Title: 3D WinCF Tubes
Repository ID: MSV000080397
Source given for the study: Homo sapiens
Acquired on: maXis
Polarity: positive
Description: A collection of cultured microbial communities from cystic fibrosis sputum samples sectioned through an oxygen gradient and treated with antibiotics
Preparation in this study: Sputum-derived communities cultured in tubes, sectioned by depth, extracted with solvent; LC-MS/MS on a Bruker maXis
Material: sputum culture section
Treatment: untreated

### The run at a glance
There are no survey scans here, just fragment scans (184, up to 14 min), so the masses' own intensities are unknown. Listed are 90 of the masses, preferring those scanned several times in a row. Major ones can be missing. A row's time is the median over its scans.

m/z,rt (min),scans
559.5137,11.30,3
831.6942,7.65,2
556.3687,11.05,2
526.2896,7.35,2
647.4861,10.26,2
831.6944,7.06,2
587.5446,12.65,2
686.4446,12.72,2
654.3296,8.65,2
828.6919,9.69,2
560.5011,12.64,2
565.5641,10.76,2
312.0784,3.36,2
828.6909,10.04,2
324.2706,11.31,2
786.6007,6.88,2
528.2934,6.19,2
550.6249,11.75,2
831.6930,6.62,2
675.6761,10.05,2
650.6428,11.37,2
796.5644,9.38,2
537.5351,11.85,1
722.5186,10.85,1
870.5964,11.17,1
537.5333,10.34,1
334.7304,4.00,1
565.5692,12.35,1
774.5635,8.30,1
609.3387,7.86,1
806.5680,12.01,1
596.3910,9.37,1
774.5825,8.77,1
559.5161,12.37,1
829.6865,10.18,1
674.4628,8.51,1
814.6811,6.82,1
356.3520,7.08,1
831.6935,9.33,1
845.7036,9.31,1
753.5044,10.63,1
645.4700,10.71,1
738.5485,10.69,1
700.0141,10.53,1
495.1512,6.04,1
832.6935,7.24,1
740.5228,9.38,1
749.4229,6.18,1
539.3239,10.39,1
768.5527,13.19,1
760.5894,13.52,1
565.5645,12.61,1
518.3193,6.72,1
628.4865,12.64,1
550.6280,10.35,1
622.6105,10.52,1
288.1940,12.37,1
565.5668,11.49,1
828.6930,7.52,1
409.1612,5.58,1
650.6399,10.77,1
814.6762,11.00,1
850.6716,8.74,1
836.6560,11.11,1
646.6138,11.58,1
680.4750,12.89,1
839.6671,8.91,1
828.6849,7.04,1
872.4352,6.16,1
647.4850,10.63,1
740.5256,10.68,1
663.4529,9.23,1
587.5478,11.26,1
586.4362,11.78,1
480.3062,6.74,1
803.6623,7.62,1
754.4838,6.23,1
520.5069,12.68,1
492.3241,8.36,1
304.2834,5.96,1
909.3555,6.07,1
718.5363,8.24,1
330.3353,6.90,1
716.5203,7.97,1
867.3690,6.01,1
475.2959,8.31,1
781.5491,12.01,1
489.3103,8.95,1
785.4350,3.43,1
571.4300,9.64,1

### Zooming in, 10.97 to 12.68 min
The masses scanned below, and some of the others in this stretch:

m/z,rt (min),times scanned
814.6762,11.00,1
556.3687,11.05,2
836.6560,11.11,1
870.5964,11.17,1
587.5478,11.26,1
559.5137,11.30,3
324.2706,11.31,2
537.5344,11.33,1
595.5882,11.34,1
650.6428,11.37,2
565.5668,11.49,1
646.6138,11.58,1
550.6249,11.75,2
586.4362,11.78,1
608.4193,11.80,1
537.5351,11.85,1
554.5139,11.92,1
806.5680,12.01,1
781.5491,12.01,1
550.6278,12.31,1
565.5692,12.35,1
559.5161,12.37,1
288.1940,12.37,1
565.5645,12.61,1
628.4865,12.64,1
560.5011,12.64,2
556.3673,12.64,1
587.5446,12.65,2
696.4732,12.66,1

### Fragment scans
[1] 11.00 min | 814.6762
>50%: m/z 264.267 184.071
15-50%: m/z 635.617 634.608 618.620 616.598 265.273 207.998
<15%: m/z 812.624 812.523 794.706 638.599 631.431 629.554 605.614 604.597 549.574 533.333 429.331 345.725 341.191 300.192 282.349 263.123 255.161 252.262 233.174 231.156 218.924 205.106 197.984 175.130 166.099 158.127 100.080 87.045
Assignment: Neutral losses: C6H12O6 to 634.608. Fragments with one fitting formula: 87.045 C4H7O2+.

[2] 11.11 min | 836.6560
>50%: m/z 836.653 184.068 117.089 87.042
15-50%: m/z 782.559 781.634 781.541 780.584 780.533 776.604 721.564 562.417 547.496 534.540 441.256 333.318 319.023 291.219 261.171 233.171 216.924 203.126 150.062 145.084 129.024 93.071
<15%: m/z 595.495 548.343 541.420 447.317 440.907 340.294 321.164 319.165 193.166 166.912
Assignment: Ion formula probably C47H91NNaO9+. Another ion of the same compound would help confirm this.

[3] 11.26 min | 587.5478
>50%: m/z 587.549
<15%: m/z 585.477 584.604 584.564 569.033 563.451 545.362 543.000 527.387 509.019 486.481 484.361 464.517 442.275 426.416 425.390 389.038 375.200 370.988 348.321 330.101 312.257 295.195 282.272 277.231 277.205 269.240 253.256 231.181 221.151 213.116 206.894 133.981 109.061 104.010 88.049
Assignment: The ion is C36H72N2NaO2+. Another ion of the same compound would help confirm this.

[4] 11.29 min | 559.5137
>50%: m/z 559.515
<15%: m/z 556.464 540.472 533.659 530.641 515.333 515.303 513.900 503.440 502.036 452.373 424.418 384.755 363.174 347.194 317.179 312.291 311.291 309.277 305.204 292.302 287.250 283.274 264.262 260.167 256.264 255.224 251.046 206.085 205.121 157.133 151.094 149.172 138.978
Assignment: Ion formula probably C34H68N2NaO2+. Another ion of the same compound would help confirm this.

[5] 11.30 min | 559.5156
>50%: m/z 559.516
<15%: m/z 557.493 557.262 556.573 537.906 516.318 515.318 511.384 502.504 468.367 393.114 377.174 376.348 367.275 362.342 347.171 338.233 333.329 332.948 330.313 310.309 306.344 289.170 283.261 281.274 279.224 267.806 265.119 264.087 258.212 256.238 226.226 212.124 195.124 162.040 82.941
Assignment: The ion is C34H68N2NaO2+. Another ion of the same compound would help confirm this.

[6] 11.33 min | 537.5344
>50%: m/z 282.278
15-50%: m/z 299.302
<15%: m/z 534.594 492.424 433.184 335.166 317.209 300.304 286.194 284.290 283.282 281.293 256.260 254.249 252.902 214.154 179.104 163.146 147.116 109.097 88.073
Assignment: [M+H]+ of C34H68N2O2; a weak lead is N-[2-(hexadecanoylamino)ethyl]hexadecanamide, CCCCCCCCCCCCCCCC(=O)NCCNC(=O)CCCCCCCCCCCCCCC or something close to it. Likely class: Fatty Acyls.
Peak formulas, by exact mass:
  299.302 = C18H39N2O+
  282.278 = C18H36NO+
  281.293 = C18H37N2+
  256.260 = C16H34NO+
  254.249 = C16H32NO+
  147.116 = C11H15+

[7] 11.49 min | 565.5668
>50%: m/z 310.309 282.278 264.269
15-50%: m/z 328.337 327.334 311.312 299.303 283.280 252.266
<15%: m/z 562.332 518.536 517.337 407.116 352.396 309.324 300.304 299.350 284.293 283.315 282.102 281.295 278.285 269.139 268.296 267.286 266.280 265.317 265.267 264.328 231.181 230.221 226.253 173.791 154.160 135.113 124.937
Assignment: [M+H]+ of C36H72N2O2; a weak lead is N-[2-(hexadecanoylamino)ethyl]octadecanamide, CCCCCCCCCCCCCCCCCC(=O)NCCNC(=O)CCCCCCCCCCCCCCC or something close to it.
Peak formulas, by exact mass:
  327.334 = C20H43N2O+
  310.309 = C20H40NO+
  309.324 = C20H41N2+
  299.303 = C18H39N2O+
  284.293 = C18H38NO+
  282.278 = C18H36NO+
  281.295 = C18H37N2+
  278.285 = C19H36N+
  264.269 = C18H34N+
  252.266 = C17H34N+
  226.253 = C15H32N+
  154.160 = C10H20N+
  135.113 = C5H15N2O2+

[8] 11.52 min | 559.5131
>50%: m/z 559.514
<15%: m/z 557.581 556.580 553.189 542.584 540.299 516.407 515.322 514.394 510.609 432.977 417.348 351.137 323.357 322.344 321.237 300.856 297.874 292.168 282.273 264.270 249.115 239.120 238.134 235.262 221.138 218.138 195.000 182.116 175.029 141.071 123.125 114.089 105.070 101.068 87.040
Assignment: Comes out with scan 6, and the two masses fit one molecule, C34H68N2O2, as [M+H]+ there and [M+Na]+ here. The ion is then C34H68N2NaO2+.

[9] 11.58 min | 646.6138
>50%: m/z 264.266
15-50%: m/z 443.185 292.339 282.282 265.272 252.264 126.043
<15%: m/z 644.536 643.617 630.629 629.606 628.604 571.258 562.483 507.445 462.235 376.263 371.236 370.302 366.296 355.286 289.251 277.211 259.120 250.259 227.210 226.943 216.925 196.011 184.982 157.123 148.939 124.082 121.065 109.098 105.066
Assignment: Likely formula C42H79NO3 ([M+H]+, ion C42H80NO3+). Some main peaks are unassigned, so the spectrum may be mixed.

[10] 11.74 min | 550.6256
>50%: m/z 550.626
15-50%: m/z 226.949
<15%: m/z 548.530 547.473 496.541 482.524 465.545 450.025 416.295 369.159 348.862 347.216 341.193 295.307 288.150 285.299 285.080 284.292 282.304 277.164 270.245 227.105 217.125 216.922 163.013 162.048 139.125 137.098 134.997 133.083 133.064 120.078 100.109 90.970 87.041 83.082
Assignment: Ion formula probably C38H80N+. A better scan would help confirm this.

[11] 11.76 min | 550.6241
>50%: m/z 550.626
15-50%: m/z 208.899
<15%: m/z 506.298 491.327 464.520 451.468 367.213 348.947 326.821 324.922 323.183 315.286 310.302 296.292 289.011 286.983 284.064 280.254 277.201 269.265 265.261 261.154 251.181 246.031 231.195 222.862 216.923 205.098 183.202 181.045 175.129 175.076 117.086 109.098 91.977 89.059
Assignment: Ion formula probably C38H80N+. A better scan would help confirm this. Some main peaks are unassigned, so the spectrum may be mixed.

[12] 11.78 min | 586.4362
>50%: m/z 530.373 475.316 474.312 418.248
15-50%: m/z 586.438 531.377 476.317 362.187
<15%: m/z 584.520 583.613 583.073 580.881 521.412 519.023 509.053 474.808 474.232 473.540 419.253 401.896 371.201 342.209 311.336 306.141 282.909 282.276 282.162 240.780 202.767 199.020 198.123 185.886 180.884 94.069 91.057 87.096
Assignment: Ion formula probably C38H56N3O2+.
Peak formulas, by exact mass:
  586.438 = C38H56N3O2+ precursor
  530.373 = C34H48N3O2+ loss of C4H8
  521.412 = C34H53N2O2+ loss of C4H3N
  474.312 = C30H40N3O2+
  418.248 = C26H32N3O2+
  371.201 = C26H27O2+
  362.187 = C22H24N3O2+
  282.276 = C18H36NO+
  198.123 = C9H16N3O2+

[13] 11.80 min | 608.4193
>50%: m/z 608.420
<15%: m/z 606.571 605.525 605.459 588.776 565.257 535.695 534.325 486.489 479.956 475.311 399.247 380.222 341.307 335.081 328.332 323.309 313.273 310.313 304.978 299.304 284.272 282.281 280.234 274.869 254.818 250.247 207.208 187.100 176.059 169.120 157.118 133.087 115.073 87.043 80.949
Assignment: Ion formula probably C38H55N3NaO2+. Another ion of the same compound would help confirm this.

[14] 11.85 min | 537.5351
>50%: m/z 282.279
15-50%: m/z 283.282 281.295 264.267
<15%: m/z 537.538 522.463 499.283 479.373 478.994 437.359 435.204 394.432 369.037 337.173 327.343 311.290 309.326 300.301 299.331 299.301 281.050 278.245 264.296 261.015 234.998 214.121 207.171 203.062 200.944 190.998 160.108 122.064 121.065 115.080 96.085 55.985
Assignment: Ion formula probably C34H69N2O2+. A better scan would help confirm this.

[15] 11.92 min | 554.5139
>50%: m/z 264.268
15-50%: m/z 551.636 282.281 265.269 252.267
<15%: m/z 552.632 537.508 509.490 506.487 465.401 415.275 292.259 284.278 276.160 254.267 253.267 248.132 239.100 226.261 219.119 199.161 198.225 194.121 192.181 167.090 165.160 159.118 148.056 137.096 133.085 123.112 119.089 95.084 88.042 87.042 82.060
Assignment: Probably Cer 34:1;O3, C34H67NO4, as [M+H]+.
Peak formulas, by exact mass:
  509.490 = C33H65O3+ loss of CH3NO
  264.268 = C18H34N+
  252.267 = C17H34N+
  137.096 = C9H13O+
  95.084 = C7H11+
  87.042 = C4H7O2+

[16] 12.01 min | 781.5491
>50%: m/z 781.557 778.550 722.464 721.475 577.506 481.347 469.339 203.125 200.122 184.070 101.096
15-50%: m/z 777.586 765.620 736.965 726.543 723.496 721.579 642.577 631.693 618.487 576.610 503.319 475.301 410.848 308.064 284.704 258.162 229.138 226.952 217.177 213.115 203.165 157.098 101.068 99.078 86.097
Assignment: Ion formula probably C43H78N2O8P+.

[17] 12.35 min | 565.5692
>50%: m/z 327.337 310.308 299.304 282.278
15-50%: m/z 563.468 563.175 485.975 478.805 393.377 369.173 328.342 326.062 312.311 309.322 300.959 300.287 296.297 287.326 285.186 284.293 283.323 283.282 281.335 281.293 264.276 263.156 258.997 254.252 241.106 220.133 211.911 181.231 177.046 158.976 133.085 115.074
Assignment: Ion formula probably C36H73N2O2+. A better scan would help confirm this.

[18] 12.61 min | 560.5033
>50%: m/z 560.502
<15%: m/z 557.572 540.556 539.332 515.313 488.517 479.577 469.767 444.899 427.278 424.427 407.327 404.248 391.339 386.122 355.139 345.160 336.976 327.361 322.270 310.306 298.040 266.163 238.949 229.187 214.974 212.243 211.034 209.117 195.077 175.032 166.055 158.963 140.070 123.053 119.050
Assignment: Ion formula probably C34H67NNaO3+. Another ion of the same compound would help confirm this.

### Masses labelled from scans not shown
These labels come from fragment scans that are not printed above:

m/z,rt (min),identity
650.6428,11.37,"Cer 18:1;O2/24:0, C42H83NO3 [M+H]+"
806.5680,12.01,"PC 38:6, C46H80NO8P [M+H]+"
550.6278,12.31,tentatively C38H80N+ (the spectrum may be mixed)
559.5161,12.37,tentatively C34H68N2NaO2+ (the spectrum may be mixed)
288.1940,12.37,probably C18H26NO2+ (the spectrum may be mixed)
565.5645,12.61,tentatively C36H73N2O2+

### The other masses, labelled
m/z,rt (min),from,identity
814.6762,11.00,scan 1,unknown
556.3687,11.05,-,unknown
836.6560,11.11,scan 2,tentatively C47H91NNaO9+
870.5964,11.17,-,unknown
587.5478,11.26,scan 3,probably C36H72N2NaO2+
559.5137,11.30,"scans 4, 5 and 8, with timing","probably [M+Na]+ of the molecule that gives 537.5344 (tentatively N-[2-(hexadecanoylamino)ethyl]hexadecanamide or an isomer), usually a lab contaminant"
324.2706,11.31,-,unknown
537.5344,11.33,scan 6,"tentatively N-[2-(hexadecanoylamino)ethyl]hexadecanamide or an isomer, C34H68N2O2 [M+H]+, usually a lab contaminant"
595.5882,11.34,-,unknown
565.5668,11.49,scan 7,"tentatively N-[2-(hexadecanoylamino)ethyl]octadecanamide or an isomer, C36H72N2O2 [M+H]+, usually a lab contaminant"
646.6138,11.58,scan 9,probably C42H79NO3 [M+H]+ (the spectrum may be mixed)
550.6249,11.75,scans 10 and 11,tentatively C38H80N+
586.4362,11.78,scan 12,tentatively C38H56N3O2+
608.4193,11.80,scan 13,tentatively C38H55N3NaO2+
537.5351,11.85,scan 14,tentatively C34H69N2O2+
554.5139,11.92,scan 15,"likely Cer 34:1;O3, C34H67NO4 [M+H]+"
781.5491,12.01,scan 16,tentatively C43H78N2O8P+
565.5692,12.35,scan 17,tentatively C36H73N2O2+
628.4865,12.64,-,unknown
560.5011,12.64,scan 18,tentatively C34H67NNaO3+
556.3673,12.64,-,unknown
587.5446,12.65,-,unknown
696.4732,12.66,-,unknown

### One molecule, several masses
- At 11.33 min, 2 masses probably come from one molecule, tentatively N-[2-(hexadecanoylamino)ethyl]hexadecanamide or an isomer (C34H68N2O2), usually a lab contaminant: 537.5344 [M+H]+ and 559.5137 [M+Na]+.